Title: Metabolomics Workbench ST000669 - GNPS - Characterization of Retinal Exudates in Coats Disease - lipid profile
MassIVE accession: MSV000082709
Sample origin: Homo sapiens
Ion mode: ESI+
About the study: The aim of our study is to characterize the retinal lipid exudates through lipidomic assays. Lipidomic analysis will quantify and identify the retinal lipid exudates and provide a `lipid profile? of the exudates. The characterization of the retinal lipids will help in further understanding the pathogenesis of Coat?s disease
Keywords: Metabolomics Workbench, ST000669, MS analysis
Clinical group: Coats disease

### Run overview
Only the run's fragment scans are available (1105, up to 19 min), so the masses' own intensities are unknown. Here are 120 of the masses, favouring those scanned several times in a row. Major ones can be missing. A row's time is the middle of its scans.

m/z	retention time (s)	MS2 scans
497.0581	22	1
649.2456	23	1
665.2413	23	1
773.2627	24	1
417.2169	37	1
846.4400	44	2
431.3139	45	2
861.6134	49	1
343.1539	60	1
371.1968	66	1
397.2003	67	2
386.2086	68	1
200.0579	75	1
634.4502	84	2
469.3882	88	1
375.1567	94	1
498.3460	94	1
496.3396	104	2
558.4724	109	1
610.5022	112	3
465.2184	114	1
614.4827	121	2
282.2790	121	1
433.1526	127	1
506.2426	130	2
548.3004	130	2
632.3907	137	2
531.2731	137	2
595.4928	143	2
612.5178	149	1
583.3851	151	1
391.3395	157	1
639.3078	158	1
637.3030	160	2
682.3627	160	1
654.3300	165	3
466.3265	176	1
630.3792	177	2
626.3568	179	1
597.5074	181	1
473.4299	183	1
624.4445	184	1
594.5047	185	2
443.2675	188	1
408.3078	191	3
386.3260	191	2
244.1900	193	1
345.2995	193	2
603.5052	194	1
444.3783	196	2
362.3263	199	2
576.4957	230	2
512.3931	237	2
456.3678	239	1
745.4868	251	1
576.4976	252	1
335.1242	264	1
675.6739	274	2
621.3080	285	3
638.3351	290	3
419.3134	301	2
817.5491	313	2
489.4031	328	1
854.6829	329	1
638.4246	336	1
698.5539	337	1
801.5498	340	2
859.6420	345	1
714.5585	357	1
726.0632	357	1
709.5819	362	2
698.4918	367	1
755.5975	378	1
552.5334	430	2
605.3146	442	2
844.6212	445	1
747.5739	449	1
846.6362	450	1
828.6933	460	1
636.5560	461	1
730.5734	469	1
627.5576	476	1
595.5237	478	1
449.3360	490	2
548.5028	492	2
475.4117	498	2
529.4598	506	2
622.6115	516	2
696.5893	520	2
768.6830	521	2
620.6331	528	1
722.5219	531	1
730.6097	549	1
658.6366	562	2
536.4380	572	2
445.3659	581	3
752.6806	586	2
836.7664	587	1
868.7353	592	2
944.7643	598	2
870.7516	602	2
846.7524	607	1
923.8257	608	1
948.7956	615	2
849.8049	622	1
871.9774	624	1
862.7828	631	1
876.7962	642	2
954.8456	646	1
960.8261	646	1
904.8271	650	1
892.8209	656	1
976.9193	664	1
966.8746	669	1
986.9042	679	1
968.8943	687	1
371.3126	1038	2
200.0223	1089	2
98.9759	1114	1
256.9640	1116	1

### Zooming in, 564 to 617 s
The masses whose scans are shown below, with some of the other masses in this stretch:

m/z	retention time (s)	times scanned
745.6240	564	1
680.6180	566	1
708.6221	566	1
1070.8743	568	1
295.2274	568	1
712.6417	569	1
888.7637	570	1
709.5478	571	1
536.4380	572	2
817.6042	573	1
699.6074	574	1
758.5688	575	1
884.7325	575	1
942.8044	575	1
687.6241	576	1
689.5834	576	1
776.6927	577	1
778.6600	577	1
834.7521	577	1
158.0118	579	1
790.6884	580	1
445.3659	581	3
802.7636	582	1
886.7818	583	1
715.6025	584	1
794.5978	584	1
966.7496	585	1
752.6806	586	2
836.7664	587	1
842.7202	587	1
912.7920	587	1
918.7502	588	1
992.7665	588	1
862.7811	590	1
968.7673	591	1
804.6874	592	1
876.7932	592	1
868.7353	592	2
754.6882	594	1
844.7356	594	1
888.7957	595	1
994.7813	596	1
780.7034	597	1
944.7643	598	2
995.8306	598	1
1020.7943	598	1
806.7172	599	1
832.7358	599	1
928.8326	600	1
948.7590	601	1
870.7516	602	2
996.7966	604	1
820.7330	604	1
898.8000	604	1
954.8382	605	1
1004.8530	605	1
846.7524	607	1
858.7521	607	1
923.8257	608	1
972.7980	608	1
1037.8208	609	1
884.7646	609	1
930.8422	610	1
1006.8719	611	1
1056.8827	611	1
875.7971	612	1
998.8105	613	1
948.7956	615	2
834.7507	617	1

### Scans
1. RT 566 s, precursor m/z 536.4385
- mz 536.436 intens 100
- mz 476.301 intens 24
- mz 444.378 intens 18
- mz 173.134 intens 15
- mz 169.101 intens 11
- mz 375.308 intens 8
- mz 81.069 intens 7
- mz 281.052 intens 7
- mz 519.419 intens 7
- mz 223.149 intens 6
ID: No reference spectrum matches. No confident formula. Small ions: 169.101 C13H13+.

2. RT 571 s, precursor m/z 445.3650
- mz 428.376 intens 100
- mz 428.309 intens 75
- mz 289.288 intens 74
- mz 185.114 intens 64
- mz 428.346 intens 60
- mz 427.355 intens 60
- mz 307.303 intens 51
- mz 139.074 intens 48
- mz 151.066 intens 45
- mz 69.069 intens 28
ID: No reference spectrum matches. No confident formula. Neutral losses: H2O to 427.355. Small ions: 69.069 C5H9+.

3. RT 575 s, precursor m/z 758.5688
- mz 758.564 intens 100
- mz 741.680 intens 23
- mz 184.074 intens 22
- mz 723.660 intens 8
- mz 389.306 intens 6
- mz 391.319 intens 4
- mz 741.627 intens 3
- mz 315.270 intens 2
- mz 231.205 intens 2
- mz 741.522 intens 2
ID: Best ion formula, uncertain: C42H81NO8P+.

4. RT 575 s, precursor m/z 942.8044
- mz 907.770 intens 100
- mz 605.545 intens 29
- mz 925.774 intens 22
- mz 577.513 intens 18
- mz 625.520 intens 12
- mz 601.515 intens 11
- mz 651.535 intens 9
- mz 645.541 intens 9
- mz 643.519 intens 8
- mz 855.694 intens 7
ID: Best ion formula, uncertain: C59H108NO7+.
Fragment ions: 907.770: C59H103O6+ (loss of H2O + NH3); 645.541: C41H73O5+; 625.520: C41H69O4+; 605.545: C39H73O4+; 601.515: C39H69O4+

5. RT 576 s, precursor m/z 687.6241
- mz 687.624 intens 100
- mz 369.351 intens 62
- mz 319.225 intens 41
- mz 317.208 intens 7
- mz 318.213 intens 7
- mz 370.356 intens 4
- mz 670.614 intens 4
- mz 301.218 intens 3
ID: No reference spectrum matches. Ranked ion formulas (unconfirmed): C40H83N2O6+, score 0.12.

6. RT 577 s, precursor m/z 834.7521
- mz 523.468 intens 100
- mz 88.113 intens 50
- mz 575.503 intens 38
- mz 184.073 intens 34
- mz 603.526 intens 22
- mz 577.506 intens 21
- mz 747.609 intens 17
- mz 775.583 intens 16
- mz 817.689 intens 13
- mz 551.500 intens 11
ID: Level 4: C52H100NO6+.
Fragment ions: 575.503: C37H67O4+; 551.500: C35H67O4+; 523.468: C33H63O4+; 88.113: C5H14N+

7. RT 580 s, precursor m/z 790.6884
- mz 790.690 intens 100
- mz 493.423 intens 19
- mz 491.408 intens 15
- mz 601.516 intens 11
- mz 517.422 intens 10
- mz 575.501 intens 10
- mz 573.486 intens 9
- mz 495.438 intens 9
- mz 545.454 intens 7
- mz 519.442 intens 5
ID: Lipid: TG 46:3 (C49H88O6, [M+NH4]+). Sum composition; the individual chains are not resolved.
Fragment ions: 790.690: precursor; 601.516: C39H69O4+ (loss of C10H23NO2); 575.501: C37H67O4+; 573.486: C37H65O4+; 545.454: C35H61O4+; 519.442: C33H59O4+; 517.422: C33H57O4+; 495.438: C31H59O4+; 493.423: C31H57O4+; 491.408: C31H55O4+

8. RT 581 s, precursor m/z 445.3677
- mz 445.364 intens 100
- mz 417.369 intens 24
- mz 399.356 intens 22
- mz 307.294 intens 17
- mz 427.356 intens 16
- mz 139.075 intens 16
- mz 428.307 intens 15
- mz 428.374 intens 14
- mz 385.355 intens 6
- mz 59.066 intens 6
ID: Best ion formula, uncertain: C29H49O3+. A better scan would help confirm this.

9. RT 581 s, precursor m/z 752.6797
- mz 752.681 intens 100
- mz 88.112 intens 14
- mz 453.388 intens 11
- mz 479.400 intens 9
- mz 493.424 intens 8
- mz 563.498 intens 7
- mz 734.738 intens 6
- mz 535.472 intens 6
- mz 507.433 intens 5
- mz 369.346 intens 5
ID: Composition C46H90NO6+; not identified further. Likely class: Glycerolipids.
Fragment ions: 752.681: precursor; 535.472: C34H63O4+; 493.424: C31H57O4+

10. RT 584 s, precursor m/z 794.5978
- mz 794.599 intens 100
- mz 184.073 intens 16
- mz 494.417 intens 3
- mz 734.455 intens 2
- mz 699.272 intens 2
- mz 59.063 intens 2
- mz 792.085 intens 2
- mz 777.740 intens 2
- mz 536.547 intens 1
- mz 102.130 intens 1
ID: Level 3: PC O-38:5 | C46H84NO7P | [M+H]+. Sum composition; the individual chains are not resolved.
Fragment ions: 794.599: precursor; 184.073: C5H15NO4P+

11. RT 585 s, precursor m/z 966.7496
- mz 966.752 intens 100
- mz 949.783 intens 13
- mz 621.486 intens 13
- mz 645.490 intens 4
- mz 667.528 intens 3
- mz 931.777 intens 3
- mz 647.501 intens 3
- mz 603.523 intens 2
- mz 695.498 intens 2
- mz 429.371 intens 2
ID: [M+NH4]+ of TG 60:13, C63H96O6 (rule-based lipid annotation).
Fragment ions: 966.752: precursor; 695.498: C47H67O4+; 667.528: C43H71O5+; 647.501: C43H67O4+; 645.490: C43H65O4+; 621.486: C41H65O4+; 429.371: C29H49O2+

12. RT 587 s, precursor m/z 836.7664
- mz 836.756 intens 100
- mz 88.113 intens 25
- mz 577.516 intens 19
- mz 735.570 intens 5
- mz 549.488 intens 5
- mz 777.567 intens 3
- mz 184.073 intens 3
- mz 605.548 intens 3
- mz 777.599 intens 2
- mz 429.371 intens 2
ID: Composition C52H102NO6+; not identified further. Likely class: Glycerolipids.
Fragment ions: 605.548: C39H73O4+; 577.516: C37H69O4+; 549.488: C35H65O4+; 429.371: C29H49O2+

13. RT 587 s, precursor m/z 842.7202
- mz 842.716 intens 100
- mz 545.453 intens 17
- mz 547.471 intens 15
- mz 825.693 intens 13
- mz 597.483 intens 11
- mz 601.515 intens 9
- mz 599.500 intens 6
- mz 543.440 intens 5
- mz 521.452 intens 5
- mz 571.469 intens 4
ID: [M+NH4]+ of TG 50:5, C53H92O6 (rule-based lipid annotation).
Fragment ions: 842.716: precursor; 825.693: C53H93O6+ (loss of NH3); 601.515: C39H69O4+; 599.500: C39H67O4+; 597.483: C39H65O4+; 571.469: C37H63O4+; 547.471: C35H63O4+; 545.453: C35H61O4+; 543.440: C35H59O4+; 521.452: C33H61O4+

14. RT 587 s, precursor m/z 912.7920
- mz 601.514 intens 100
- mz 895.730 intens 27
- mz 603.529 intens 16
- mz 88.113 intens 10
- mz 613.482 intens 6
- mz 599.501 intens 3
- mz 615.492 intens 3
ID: Ion C58H106NO6+, likely [M+NH4]+ of C58H102O6; structure open. Likely class: Glycerolipids.
Fragment ions: 613.482: C39H65O5+; 601.514: C39H69O4+

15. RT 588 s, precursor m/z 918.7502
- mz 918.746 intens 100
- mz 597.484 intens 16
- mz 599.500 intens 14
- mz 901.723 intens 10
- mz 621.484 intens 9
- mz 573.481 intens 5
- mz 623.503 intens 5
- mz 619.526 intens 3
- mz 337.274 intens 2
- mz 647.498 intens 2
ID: Composition C59H100NO6+; not identified further. Likely class: Glycerolipids.
Fragment ions: 918.746: precursor; 901.723: C59H97O6+ (loss of NH3); 623.503: C41H67O4+; 621.484: C41H65O4+; 619.526: C39H71O5+; 599.500: C39H67O4+; 597.484: C39H65O4+; 337.274: C21H37O3+

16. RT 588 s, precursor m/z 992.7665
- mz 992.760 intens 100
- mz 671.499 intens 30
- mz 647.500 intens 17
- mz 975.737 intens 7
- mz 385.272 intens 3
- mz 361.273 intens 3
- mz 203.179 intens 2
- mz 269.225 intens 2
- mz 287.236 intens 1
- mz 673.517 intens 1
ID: Level 3: TG 62:14 | C65H98O6 | [M+NH4]+.
Fragment ions: 992.760: precursor; 975.737: C65H99O6+ (loss of NH3); 671.499: C45H67O4+; 647.500: C43H67O4+; 385.272: C25H37O3+; 361.273: C23H37O3+; 287.236: C20H31O+; 269.225: C20H29+; 203.179: C15H23+

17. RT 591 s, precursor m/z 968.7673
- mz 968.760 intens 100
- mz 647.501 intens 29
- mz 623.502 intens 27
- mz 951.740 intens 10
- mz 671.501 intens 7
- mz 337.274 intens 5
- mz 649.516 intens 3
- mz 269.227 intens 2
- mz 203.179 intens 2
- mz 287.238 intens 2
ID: Level 3: TG 60:12 | C63H98O6 | [M+NH4]+. Only the total of carbons and double bonds is known.
Fragment ions: 951.740: C63H99O6+ (loss of NH3); 671.501: C45H67O4+; 649.516: C43H69O4+; 647.501: C43H67O4+; 623.502: C41H67O4+; 337.274: C21H37O3+; 287.238: C20H31O+; 269.227: C20H29+; 203.179: C15H23+

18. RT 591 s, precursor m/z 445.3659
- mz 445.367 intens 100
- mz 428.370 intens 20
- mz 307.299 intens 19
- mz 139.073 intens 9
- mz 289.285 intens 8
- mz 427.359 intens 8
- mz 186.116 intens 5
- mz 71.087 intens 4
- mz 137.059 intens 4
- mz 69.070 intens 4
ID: Composition C29H49O3+; not identified further.

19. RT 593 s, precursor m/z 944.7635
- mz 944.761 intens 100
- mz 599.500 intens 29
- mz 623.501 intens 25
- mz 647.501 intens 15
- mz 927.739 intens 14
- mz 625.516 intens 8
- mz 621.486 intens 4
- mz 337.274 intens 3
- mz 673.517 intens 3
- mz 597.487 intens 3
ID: [M+NH4]+ of TG 58:10, C61H98O6 (rule-based lipid annotation).
Fragment ions: 944.761: precursor; 927.739: C61H99O6+ (loss of NH3); 673.517: C45H69O4+; 647.501: C43H67O4+; 625.516: C41H69O4+; 623.501: C41H67O4+; 621.486: C41H65O4+; 599.500: C39H67O4+; 597.487: C39H65O4+; 337.274: C21H37O3+

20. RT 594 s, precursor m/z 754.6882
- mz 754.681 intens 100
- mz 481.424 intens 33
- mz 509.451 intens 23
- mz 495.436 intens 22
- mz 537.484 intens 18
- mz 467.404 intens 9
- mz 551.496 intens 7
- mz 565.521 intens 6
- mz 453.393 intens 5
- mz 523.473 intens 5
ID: [M+NH4]+ of TG 43:0, C46H88O6 (rule-based lipid annotation).
Fragment ions: 565.521: C36H69O4+ (loss of C10H23NO2); 537.484: C34H65O4+; 523.473: C33H63O4+; 481.424: C30H57O4+; 453.393: C28H53O4+

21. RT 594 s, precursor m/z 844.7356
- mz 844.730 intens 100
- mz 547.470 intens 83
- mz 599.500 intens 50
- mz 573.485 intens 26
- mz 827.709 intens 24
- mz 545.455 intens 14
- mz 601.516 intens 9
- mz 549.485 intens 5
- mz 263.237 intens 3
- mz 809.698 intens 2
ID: [M+NH4]+ of TG 50:4, C53H94O6 (rule-based lipid annotation).
Fragment ions: 844.730: precursor; 827.709: C53H95O6+ (loss of NH3); 601.516: C39H69O4+; 599.500: C39H67O4+; 573.485: C37H65O4+; 549.485: C35H65O4+; 547.470: C35H63O4+; 545.455: C35H61O4+

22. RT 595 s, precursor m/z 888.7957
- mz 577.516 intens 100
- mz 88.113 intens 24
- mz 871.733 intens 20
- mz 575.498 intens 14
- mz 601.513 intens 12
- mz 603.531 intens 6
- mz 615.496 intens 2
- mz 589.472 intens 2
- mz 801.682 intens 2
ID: Composition C56H106NO6+; not identified further.
Fragment ions: 603.531: C39H71O4+; 577.516: C37H69O4+

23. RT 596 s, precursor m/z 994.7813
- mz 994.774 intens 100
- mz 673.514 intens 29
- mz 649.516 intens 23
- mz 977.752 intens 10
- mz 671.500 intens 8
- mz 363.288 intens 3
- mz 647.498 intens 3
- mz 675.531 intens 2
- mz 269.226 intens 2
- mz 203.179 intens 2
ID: Level 3: TG 62:13 | C65H100O6 | [M+NH4]+.
Fragment ions: 977.752: C65H101O6+ (loss of NH3); 675.531: C45H71O4+; 673.514: C45H69O4+; 671.500: C45H67O4+; 649.516: C43H69O4+; 363.288: C23H39O3+; 269.226: C20H29+; 203.179: C15H23+

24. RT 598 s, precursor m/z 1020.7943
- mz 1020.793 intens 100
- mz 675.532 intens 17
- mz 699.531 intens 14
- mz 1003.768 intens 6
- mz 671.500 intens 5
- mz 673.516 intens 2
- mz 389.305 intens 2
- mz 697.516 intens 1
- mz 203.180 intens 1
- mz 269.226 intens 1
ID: Ion C67H106NO6+, likely [M+NH4]+ of C67H102O6; structure open. Likely class: Glycerolipids.
Fragment ions: 1020.793: precursor; 1003.768: C67H103O6+ (loss of NH3); 699.531: C47H71O4+; 697.516: C47H69O4+; 675.532: C45H71O4+; 673.516: C45H69O4+; 671.500: C45H67O4+; 389.305: C25H41O3+; 269.226: C20H29+; 203.180: C15H23+

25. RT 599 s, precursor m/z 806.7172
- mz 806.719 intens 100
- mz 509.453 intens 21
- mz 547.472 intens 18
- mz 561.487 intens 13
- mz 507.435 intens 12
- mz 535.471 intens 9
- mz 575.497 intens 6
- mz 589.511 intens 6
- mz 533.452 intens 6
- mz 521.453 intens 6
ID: Composition C50H96NO6+; not identified further. Likely class: Glycerolipids.
Fragment ions: 806.719: precursor; 561.487: C36H65O4+; 547.472: C35H63O4+; 535.471: C34H63O4+; 521.453: C33H61O4+; 509.453: C32H61O4+

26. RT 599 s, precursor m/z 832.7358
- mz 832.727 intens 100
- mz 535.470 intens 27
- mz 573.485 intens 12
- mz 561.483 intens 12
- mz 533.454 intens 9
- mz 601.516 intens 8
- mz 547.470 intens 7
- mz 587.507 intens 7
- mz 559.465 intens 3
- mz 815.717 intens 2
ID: [M+NH4]+ of TG 49:3, C52H94O6 (rule-based lipid annotation).
Fragment ions: 815.717: C52H95O6+ (loss of NH3); 601.516: C39H69O4+; 587.507: C38H67O4+; 573.485: C37H65O4+; 561.483: C36H65O4+; 547.470: C35H63O4+; 535.470: C34H63O4+; 533.454: C34H61O4+

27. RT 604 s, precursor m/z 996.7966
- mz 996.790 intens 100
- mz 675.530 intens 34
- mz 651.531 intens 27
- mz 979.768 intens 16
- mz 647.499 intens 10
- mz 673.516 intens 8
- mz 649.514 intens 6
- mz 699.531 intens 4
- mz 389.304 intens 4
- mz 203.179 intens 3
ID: triacylglycerol; TG 62:12; C65H102O6; [M+NH4]+. Sum composition; the individual chains are not resolved.
Fragment ions: 979.768: C65H103O6+ (loss of NH3); 699.531: C47H71O4+; 675.530: C45H71O4+; 673.516: C45H69O4+; 651.531: C43H71O4+; 649.514: C43H69O4+; 647.499: C43H67O4+; 389.304: C25H41O3+; 203.179: C15H23+

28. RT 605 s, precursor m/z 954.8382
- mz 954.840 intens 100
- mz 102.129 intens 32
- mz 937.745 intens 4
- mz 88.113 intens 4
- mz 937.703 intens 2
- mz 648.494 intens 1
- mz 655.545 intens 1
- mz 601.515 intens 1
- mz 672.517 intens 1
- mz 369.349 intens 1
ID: Best ion formula, uncertain: C61H112NO6+. A better scan would help confirm this.

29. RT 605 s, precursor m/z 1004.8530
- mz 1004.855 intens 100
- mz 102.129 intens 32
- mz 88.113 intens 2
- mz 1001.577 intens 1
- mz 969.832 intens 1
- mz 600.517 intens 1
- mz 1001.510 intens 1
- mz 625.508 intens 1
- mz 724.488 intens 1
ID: Best ion formula, uncertain: C65H114NO6+.

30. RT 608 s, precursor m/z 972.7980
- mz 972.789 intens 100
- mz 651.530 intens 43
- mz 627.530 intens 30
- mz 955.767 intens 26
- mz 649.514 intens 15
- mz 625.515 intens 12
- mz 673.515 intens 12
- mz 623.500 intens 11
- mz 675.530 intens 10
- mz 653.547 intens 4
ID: Level 4: C63H106NO6+.
Fragment ions: 675.530: C45H71O4+; 673.515: C45H69O4+; 653.547: C43H73O4+; 651.530: C43H71O4+; 649.514: C43H69O4+; 627.530: C41H71O4+; 625.515: C41H69O4+; 623.500: C41H67O4+

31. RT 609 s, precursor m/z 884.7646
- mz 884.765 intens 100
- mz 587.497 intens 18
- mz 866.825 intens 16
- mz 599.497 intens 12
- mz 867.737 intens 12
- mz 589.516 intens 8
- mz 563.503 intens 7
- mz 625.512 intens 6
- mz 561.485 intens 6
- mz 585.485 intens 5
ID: Composition C56H102NO6+; not identified further. Likely class: Glycerolipids.
Fragment ions: 884.765: precursor; 867.737: C56H99O6+ (loss of NH3); 589.516: C38H69O4+; 585.485: C38H65O4+; 563.503: C36H67O4+; 561.485: C36H65O4+

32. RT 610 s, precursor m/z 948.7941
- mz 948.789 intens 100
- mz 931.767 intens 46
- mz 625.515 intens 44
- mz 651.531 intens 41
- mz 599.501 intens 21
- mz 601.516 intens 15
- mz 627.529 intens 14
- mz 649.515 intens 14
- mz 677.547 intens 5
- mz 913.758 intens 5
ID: Precursor ion composition C61H106NO6+; no structure assigned.
Fragment ions: 913.758: C61H101O5+ (loss of H2O + NH3); 677.547: C45H73O4+; 651.531: C43H71O4+; 649.515: C43H69O4+; 625.515: C41H69O4+; 601.516: C39H69O4+; 599.501: C39H67O4+

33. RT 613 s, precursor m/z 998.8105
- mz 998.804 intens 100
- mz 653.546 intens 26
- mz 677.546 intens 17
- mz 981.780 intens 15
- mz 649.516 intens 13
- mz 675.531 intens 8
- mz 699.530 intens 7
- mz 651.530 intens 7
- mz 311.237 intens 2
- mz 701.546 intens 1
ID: Formula only (level 4): ion C65H108NO6+; adduct uncertain.
Fragment ions: 701.546: C47H73O4+; 699.530: C47H71O4+; 677.546: C45H73O4+; 675.531: C45H71O4+; 653.546: C43H73O4+; 651.530: C43H71O4+; 649.516: C43H69O4+; 311.237: C22H31O+

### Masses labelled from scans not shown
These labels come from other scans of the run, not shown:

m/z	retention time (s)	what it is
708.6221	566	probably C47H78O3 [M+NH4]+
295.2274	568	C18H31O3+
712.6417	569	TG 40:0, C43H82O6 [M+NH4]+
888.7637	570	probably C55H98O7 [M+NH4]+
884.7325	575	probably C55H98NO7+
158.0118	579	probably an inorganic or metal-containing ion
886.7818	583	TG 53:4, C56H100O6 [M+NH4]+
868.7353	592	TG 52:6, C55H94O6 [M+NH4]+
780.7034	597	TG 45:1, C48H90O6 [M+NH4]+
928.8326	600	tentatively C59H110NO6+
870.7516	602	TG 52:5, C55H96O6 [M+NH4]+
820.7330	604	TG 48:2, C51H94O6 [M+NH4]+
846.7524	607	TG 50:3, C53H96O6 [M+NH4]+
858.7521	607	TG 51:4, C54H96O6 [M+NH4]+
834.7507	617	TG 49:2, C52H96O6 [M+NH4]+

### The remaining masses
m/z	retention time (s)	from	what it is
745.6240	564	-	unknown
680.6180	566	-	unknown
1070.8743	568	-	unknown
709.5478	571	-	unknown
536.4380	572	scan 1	unknown
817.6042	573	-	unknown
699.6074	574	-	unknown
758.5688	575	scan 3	tentatively C42H81NO8P+
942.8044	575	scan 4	tentatively C59H108NO7+
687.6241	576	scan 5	unknown
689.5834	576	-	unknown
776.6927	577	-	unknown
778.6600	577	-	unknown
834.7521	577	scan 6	C52H100NO6+
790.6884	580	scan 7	TG 46:3, C49H88O6 [M+NH4]+
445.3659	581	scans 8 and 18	tentatively C29H49O3+
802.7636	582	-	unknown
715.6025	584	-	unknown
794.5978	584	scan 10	PC O-38:5, C46H84NO7P [M+H]+
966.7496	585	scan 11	TG 60:13, C63H96O6 [M+NH4]+
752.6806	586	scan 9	C46H90NO6+
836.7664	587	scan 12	C52H102NO6+
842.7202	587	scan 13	TG 50:5, C53H92O6 [M+NH4]+
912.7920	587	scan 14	probably C58H102O6 [M+NH4]+
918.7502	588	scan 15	C59H100NO6+
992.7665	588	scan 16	TG 62:14, C65H98O6 [M+NH4]+
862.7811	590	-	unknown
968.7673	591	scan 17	TG 60:12, C63H98O6 [M+NH4]+
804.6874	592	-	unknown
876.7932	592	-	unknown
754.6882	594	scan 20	TG 43:0, C46H88O6 [M+NH4]+
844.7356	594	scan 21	TG 50:4, C53H94O6 [M+NH4]+
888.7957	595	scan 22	C56H106NO6+
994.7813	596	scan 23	TG 62:13, C65H100O6 [M+NH4]+
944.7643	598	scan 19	TG 58:10, C61H98O6 [M+NH4]+
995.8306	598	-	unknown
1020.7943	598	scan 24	probably C67H102O6 [M+NH4]+
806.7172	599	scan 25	C50H96NO6+
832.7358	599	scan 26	TG 49:3, C52H94O6 [M+NH4]+
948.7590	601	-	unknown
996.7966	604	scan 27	TG 62:12, C65H102O6 [M+NH4]+
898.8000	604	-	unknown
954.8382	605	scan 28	tentatively C61H112NO6+
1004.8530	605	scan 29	tentatively C65H114NO6+
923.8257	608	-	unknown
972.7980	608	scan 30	C63H106NO6+
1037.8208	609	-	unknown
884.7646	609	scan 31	C56H102NO6+
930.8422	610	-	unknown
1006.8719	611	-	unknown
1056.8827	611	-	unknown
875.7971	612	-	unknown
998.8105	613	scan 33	C65H108NO6+
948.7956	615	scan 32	C61H106NO6+